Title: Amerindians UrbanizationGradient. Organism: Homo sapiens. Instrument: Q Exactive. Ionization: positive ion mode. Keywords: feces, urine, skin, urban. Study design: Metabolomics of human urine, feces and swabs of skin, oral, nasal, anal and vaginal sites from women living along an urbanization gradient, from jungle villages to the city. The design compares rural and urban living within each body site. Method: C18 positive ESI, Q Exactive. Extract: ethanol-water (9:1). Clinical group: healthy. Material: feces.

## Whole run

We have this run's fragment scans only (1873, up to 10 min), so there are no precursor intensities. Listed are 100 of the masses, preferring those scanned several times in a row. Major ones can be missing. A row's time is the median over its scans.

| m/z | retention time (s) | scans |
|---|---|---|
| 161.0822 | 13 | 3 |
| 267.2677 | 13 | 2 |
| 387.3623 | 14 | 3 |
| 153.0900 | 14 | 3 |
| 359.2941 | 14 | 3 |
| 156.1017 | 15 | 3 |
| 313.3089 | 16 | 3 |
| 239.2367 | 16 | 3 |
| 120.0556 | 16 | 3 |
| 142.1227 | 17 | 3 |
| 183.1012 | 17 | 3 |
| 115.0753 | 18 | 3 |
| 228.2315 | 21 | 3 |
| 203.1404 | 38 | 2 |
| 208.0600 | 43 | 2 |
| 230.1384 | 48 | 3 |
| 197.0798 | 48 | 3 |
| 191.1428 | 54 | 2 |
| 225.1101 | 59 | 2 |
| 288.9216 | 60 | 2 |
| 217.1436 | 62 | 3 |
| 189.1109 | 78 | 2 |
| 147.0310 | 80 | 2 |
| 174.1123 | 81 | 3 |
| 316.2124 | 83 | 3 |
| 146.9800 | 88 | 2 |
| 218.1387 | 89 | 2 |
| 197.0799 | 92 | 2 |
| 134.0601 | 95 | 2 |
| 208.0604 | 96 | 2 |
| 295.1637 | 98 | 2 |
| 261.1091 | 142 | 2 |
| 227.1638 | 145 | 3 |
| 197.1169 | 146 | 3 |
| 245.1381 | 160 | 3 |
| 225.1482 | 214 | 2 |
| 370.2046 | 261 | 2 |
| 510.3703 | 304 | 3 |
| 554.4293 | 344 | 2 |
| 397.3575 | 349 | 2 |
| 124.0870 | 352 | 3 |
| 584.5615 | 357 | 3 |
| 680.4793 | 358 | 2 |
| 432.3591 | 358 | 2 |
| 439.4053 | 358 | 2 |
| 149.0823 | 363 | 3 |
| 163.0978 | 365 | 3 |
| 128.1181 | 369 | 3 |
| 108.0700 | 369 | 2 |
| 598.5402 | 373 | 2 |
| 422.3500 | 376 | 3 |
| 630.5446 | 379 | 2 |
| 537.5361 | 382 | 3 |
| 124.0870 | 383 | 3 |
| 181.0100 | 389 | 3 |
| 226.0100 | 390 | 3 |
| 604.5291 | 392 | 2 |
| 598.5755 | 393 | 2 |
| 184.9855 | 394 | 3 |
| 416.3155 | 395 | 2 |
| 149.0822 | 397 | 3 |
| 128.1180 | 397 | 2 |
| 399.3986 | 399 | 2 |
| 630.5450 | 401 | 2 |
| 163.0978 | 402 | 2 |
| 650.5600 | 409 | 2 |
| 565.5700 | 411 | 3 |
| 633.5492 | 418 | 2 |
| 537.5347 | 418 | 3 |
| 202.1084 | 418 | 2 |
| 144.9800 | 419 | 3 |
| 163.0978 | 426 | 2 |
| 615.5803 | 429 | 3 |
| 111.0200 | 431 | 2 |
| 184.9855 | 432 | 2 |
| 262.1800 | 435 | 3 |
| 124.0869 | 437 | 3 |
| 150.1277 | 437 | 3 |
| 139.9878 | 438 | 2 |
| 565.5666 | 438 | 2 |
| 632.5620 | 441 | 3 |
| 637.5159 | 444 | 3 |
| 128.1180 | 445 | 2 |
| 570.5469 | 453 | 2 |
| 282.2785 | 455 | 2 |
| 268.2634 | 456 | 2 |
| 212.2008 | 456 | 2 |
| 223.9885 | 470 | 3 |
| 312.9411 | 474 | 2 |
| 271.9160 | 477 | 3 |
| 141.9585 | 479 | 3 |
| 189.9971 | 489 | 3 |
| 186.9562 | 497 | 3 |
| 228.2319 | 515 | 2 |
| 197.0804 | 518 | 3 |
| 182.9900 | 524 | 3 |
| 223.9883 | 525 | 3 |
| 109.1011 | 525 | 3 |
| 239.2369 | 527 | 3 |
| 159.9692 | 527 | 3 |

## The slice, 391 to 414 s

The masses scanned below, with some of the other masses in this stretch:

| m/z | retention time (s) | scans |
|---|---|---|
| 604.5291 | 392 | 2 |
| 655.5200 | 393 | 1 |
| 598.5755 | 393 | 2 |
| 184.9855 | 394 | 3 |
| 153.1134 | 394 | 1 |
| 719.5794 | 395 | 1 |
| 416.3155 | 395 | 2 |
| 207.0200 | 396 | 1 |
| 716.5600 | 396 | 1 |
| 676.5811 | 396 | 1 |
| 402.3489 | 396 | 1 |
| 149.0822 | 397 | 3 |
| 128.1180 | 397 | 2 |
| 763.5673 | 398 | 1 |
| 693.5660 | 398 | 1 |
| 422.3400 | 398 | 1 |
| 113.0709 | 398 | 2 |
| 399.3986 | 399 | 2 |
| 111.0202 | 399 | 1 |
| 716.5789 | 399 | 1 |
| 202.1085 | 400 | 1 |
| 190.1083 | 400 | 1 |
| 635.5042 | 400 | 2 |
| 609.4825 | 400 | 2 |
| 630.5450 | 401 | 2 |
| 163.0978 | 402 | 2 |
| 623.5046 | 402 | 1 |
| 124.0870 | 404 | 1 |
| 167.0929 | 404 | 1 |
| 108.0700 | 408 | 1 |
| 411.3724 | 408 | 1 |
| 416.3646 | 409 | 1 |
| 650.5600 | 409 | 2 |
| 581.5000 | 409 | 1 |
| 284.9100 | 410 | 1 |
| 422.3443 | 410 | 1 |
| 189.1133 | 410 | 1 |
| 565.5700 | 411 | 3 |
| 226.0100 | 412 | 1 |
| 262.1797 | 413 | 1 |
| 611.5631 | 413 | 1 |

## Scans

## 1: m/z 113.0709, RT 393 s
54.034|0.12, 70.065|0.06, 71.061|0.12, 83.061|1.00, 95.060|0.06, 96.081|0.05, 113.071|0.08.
C5H9N2O+; most likely C5H8N2O as [M+H]+. No structure assigned.
Peaks:
m/z 54.034 C3H4N+
m/z 70.065 C4H8N+
m/z 71.061 C3H7N2+
m/z 83.061 C4H7N2+
m/z 95.060 C5H7N2+
m/z 113.071 precursor

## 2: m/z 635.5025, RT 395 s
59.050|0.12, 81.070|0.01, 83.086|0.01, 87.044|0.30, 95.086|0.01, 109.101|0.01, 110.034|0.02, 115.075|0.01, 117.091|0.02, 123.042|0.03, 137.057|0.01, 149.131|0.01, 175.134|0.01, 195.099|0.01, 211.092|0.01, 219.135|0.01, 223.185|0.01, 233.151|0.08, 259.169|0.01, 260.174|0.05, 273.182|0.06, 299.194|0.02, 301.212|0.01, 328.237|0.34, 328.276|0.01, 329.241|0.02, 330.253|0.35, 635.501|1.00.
Ion formula probably C40H68NaO4+.
Peaks:
m/z 59.050 C3H7O+
m/z 81.070 C6H9+
m/z 87.044 C4H7O2+
m/z 117.091 C6H13O2+
m/z 123.042 C5H8NaO2+
m/z 233.151 C13H22NaO2+
m/z 273.182 C16H26NaO2+
m/z 328.237 C20H33NaO2+•
m/z 635.501 precursor

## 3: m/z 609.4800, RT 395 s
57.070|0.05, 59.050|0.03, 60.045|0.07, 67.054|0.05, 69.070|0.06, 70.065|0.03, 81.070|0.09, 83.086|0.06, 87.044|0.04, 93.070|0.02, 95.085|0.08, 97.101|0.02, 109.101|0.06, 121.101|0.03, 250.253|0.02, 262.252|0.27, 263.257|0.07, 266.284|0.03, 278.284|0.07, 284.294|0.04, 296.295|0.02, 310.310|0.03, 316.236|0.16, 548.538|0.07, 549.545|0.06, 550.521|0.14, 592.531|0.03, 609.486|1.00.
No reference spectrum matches. No formula scored well. Fragments with one fitting formula: 121.101 C9H13+, 109.101 C8H13+, 97.101 C7H13+, 95.085 C7H11+, 93.070 C7H9+, 87.044 C4H7O2+, 83.086 C6H11+, 81.070 C6H9+, 70.065 C4H8N+, 69.070 C5H9+, 67.054 C5H7+, 60.045 C2H6NO+, 59.050 C3H7O+, 57.070 C4H9+.

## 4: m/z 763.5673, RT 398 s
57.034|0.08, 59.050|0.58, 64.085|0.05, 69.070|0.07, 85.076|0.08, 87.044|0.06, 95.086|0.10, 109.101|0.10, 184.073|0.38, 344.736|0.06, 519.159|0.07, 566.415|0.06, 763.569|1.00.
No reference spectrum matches. No formula scored well. Fragments with one fitting formula: 109.101 C8H13+, 95.086 C7H11+, 87.044 C4H7O2+, 85.076 C4H9N2+, 69.070 C5H9+, 59.050 C3H7O+, 57.034 C3H5O+.

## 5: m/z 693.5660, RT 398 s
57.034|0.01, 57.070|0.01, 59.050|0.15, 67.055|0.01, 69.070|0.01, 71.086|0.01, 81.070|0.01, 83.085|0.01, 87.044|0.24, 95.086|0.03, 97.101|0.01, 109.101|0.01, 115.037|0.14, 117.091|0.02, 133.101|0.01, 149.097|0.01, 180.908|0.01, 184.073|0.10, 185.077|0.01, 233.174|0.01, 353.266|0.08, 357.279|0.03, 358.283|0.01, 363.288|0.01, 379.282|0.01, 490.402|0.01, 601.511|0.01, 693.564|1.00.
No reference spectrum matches. No formula scored well. Fragments with one fitting formula: 109.101 C8H13+, 95.086 C7H11+, 87.044 C4H7O2+, 81.070 C6H9+, 59.050 C3H7O+.

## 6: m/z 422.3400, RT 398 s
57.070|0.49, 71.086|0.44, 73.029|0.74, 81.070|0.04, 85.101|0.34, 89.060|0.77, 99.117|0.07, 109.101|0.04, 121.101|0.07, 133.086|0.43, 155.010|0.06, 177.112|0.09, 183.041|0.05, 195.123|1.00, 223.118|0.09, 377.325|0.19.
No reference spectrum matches. No formula scored well. Fragments with one fitting formula: 121.101 C9H13+, 99.117 C7H15+, 89.060 C4H9O2+, 85.101 C6H13+, 73.029 C3H5O2+, 71.086 C5H11+, 57.070 C4H9+. Commonly read as 89.060 (polyethylene glycol unit), though other structures fit.

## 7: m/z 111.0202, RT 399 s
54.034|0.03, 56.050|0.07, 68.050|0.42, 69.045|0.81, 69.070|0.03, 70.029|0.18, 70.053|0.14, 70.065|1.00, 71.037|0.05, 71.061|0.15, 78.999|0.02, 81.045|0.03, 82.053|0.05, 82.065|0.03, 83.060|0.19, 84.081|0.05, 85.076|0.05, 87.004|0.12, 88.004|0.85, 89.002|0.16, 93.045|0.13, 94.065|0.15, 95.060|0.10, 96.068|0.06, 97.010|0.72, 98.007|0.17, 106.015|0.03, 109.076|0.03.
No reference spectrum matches. No formula scored well.

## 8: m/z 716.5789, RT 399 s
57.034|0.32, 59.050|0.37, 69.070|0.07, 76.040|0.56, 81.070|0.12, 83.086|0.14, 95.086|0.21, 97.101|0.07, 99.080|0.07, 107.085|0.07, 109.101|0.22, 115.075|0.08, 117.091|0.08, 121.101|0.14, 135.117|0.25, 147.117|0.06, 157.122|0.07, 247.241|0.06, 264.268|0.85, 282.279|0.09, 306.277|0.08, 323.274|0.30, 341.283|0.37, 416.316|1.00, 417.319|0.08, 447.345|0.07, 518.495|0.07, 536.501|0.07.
The ion is C44H78NO6+. Class: Steroids and steroid derivatives.
Peaks:
m/z 57.034 C3H5O+
m/z 59.050 C3H7O+
m/z 69.070 C5H9+
m/z 76.040 C2H6NO2+
m/z 81.070 C6H9+
m/z 83.086 C6H11+
m/z 95.086 C7H11+
m/z 97.101 C7H13+
m/z 99.080 C6H11O+
m/z 107.085 C8H11+
m/z 109.101 C8H13+
m/z 115.075 C6H11O2+
m/z 117.091 C6H13O2+
m/z 121.101 C9H13+
m/z 135.117 C10H15+
m/z 147.117 C11H15+
m/z 157.122 C9H17O2+
m/z 247.241 C18H31+
m/z 264.268 C18H34N+
m/z 282.279 C18H36NO+
m/z 323.274 C24H35+
m/z 341.283 C24H37O+
m/z 416.316 C26H42NO3+
m/z 447.345 C28H47O4+
m/z 518.495 C34H64NO2+
m/z 536.501 C34H66NO3+

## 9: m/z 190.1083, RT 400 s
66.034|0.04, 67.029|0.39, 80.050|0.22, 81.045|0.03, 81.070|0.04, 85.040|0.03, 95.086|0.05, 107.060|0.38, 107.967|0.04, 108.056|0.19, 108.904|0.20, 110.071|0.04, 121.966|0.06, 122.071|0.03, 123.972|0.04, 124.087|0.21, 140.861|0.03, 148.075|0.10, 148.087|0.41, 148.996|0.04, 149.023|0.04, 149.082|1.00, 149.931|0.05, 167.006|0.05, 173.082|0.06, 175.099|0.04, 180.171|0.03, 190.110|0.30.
The ion is C9H12N5+.
Peaks:
m/z 66.034 C4H4N+
m/z 67.029 C3H3N2+
m/z 80.050 C5H6N+
m/z 107.060 C6H7N2+
m/z 108.056 C5H6N3+
m/z 110.071 C5H8N3+
m/z 124.087 C6H10N3+
m/z 148.075 C7H8N4+•
m/z 148.087 C8H10N3+
m/z 149.082 C7H9N4+
m/z 173.082 C9H9N4+
m/z 190.110 precursor

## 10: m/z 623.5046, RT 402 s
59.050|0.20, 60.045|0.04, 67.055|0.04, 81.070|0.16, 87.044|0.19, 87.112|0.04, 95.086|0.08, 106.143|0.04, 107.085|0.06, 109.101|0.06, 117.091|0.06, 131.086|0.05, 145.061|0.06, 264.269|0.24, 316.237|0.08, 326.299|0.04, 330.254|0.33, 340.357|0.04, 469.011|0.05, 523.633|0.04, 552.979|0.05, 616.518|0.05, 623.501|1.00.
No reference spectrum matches. No formula scored well. Fragments with one fitting formula: 131.086 C10H11+, 109.101 C8H13+, 107.085 C8H11+, 95.086 C7H11+, 87.044 C4H7O2+, 81.070 C6H9+, 67.055 C5H7+, 60.045 C2H6NO+, 59.050 C3H7O+.

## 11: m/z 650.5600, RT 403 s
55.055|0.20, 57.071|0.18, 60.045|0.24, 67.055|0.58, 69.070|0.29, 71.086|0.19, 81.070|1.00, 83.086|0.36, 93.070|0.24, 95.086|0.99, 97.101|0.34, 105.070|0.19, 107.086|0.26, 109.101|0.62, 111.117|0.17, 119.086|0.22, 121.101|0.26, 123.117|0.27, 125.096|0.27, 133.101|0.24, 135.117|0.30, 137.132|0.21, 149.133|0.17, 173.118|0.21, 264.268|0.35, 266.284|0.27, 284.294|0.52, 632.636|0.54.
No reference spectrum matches. Ranked ion formulas (unconfirmed): C42H72N3O2+ 0.08. Fragments with one fitting formula: 173.118 C9H17O3+, 149.133 C11H17+, 137.132 C10H17+, 135.117 C10H15+, 133.101 C10H13+, 125.096 C8H13O+, 123.117 C9H15+, 121.101 C9H13+, 119.086 C9H11+, 111.117 C8H15+, 109.101 C8H13+, 107.086 C8H11+, 105.070 C8H9+, 97.101 C7H13+, 95.086 C7H11+, 93.070 C7H9+, 83.086 C6H11+, 81.070 C6H9+, 71.086 C5H11+, 69.070 C5H9+, 67.055 C5H7+, 60.045 C2H6NO+, 57.071 C4H9+, 55.055 C4H7+.

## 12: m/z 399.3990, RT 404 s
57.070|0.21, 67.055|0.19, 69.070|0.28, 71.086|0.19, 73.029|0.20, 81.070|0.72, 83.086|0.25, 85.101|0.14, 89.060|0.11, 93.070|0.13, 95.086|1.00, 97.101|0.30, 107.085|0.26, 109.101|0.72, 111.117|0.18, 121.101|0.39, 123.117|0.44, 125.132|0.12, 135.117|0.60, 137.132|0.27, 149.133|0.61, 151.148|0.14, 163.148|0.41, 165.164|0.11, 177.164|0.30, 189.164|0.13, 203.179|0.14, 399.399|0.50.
The ion is C29H51+. Class: Steroids and steroid derivatives.
Peaks:
m/z 57.070 C4H9+
m/z 67.055 C5H7+
m/z 69.070 C5H9+
m/z 71.086 C5H11+
m/z 81.070 C6H9+
m/z 83.086 C6H11+
m/z 85.101 C6H13+
m/z 93.070 C7H9+
m/z 95.086 C7H11+
m/z 97.101 C7H13+
m/z 107.085 C8H11+
m/z 109.101 C8H13+
m/z 111.117 C8H15+
m/z 121.101 C9H13+
m/z 123.117 C9H15+
m/z 125.132 C9H17+
m/z 135.117 C10H15+
m/z 137.132 C10H17+
m/z 149.133 C11H17+
m/z 151.148 C11H19+
m/z 163.148 C12H19+
m/z 165.164 C12H21+
m/z 177.164 C13H21+
m/z 189.164 C14H21+
m/z 203.179 C15H23+
m/z 399.399 precursor

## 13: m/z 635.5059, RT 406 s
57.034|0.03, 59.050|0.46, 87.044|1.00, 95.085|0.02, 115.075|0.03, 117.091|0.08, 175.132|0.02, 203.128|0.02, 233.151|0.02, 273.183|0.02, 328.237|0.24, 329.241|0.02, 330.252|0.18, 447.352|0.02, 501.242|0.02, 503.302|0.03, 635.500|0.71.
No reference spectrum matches. No formula scored well. Fragments with one fitting formula: 87.044 C4H7O2+, 59.050 C3H7O+.

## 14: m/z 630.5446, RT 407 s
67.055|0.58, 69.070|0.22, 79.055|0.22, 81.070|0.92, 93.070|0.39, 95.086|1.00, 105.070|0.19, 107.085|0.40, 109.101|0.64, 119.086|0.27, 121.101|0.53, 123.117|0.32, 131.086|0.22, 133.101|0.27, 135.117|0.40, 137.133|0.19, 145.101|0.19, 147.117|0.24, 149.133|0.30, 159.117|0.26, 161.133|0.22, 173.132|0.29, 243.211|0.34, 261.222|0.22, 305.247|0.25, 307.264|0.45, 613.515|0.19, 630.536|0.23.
Ion formula probably C40H72NO4+.
Peaks:
m/z 67.055 C5H7+
m/z 69.070 C5H9+
m/z 79.055 C6H7+
m/z 81.070 C6H9+
m/z 93.070 C7H9+
m/z 95.086 C7H11+
m/z 105.070 C8H9+
m/z 107.085 C8H11+
m/z 109.101 C8H13+
m/z 119.086 C9H11+
m/z 121.101 C9H13+
m/z 123.117 C9H15+
m/z 131.086 C10H11+
m/z 133.101 C10H13+
m/z 135.117 C10H15+
m/z 137.133 C10H17+
m/z 145.101 C11H13+
m/z 147.117 C11H15+
m/z 149.133 C11H17+
m/z 159.117 C12H15+
m/z 161.133 C12H17+
m/z 173.132 C13H17+
m/z 243.211 C18H27+
m/z 261.222 C18H29O+
m/z 305.247 C20H33O2+
m/z 307.264 C20H35O2+

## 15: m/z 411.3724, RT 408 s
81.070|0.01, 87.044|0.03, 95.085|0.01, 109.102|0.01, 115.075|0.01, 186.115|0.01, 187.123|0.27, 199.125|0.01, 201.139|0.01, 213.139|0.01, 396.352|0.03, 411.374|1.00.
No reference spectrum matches. Ranked ion formulas (unconfirmed): C28H47N2+ 0.78. If right, neutral C28H46N2, [M+H]+.

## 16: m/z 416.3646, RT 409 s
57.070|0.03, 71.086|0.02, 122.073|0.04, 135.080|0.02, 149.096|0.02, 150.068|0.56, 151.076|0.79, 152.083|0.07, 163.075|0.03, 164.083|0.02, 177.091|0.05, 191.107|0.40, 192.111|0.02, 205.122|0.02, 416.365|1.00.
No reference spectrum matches. Ranked ion formulas (unconfirmed): C24H51NO2P+ 0.13.

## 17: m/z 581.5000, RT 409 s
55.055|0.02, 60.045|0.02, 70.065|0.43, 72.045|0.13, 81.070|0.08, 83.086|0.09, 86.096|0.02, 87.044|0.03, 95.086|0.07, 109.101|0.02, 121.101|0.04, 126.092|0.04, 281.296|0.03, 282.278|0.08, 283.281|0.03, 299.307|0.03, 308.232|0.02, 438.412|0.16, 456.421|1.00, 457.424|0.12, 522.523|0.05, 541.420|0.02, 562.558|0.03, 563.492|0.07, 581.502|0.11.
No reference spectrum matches. Ranked ion formulas (unconfirmed): C33H65N4O4+ 0.30. Fragments with one fitting formula: 95.086 C7H11+, 83.086 C6H11+, 81.070 C6H9+, 72.045 C3H6NO+, 70.065 C4H8N+. Commonly read as 70.065 (proline immonium), though other structures fit.

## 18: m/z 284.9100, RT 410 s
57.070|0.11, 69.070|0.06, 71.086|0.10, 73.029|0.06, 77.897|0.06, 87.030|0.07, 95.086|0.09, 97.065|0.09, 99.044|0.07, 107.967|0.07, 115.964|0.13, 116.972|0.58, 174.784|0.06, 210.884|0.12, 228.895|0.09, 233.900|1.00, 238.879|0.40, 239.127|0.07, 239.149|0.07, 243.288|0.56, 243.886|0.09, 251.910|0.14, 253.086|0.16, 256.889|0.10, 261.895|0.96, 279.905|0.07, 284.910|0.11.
Likely inorganic or metal-containing ion.

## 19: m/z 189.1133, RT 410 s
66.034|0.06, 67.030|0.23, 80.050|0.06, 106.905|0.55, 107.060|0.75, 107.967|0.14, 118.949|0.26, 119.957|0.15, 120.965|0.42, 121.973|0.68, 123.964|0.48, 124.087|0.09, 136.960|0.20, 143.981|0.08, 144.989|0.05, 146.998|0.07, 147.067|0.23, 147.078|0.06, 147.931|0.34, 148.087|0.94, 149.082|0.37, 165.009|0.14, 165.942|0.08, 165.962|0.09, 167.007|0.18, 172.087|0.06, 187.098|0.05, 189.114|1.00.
The ion is C10H13N4+. A better scan would help confirm this.

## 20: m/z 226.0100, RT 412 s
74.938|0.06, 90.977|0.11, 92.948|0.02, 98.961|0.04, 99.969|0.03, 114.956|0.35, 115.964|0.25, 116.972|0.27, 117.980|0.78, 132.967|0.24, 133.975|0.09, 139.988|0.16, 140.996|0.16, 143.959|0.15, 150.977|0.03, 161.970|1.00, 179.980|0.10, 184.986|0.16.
Likely inorganic or metal-containing ion.

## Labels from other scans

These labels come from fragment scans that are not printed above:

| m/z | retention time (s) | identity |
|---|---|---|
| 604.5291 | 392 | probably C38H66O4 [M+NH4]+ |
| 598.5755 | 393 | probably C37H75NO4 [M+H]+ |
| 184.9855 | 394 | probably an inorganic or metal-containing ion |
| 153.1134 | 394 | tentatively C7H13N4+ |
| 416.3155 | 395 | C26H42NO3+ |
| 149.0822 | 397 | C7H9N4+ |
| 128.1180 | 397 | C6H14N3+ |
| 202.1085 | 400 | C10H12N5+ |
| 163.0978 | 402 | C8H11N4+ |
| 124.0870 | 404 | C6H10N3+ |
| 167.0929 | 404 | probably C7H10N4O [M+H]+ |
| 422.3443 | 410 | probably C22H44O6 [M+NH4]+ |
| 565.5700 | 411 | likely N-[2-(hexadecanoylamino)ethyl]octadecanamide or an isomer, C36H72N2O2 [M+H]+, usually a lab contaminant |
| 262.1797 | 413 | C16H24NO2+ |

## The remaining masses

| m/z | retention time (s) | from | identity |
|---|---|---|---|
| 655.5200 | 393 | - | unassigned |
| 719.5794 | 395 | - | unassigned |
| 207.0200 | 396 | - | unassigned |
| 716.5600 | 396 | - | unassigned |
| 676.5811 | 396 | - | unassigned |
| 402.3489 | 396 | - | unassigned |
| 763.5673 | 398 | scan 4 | unassigned |
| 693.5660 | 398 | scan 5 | unassigned |
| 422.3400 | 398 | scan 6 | unassigned |
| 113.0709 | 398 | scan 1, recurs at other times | probably C5H8N2O [M+H]+ (perhaps background, or a peak's tail) |
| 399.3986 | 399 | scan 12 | C29H51+ |
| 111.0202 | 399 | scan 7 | unassigned |
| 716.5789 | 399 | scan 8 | C44H78NO6+ |
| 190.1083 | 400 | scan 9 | C9H12N5+ |
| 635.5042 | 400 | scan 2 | tentatively C40H68NaO4+ |
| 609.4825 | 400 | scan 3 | unassigned |
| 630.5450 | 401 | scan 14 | tentatively C40H72NO4+ |
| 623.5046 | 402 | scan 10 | unassigned |
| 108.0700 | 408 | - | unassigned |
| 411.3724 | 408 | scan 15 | unassigned |
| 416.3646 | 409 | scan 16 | unassigned |
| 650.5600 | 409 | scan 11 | unassigned |
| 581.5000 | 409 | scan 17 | unassigned |
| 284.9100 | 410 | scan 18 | probably an inorganic or metal-containing ion |
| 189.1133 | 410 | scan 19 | probably C10H13N4+ |
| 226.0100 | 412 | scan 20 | probably an inorganic or metal-containing ion |
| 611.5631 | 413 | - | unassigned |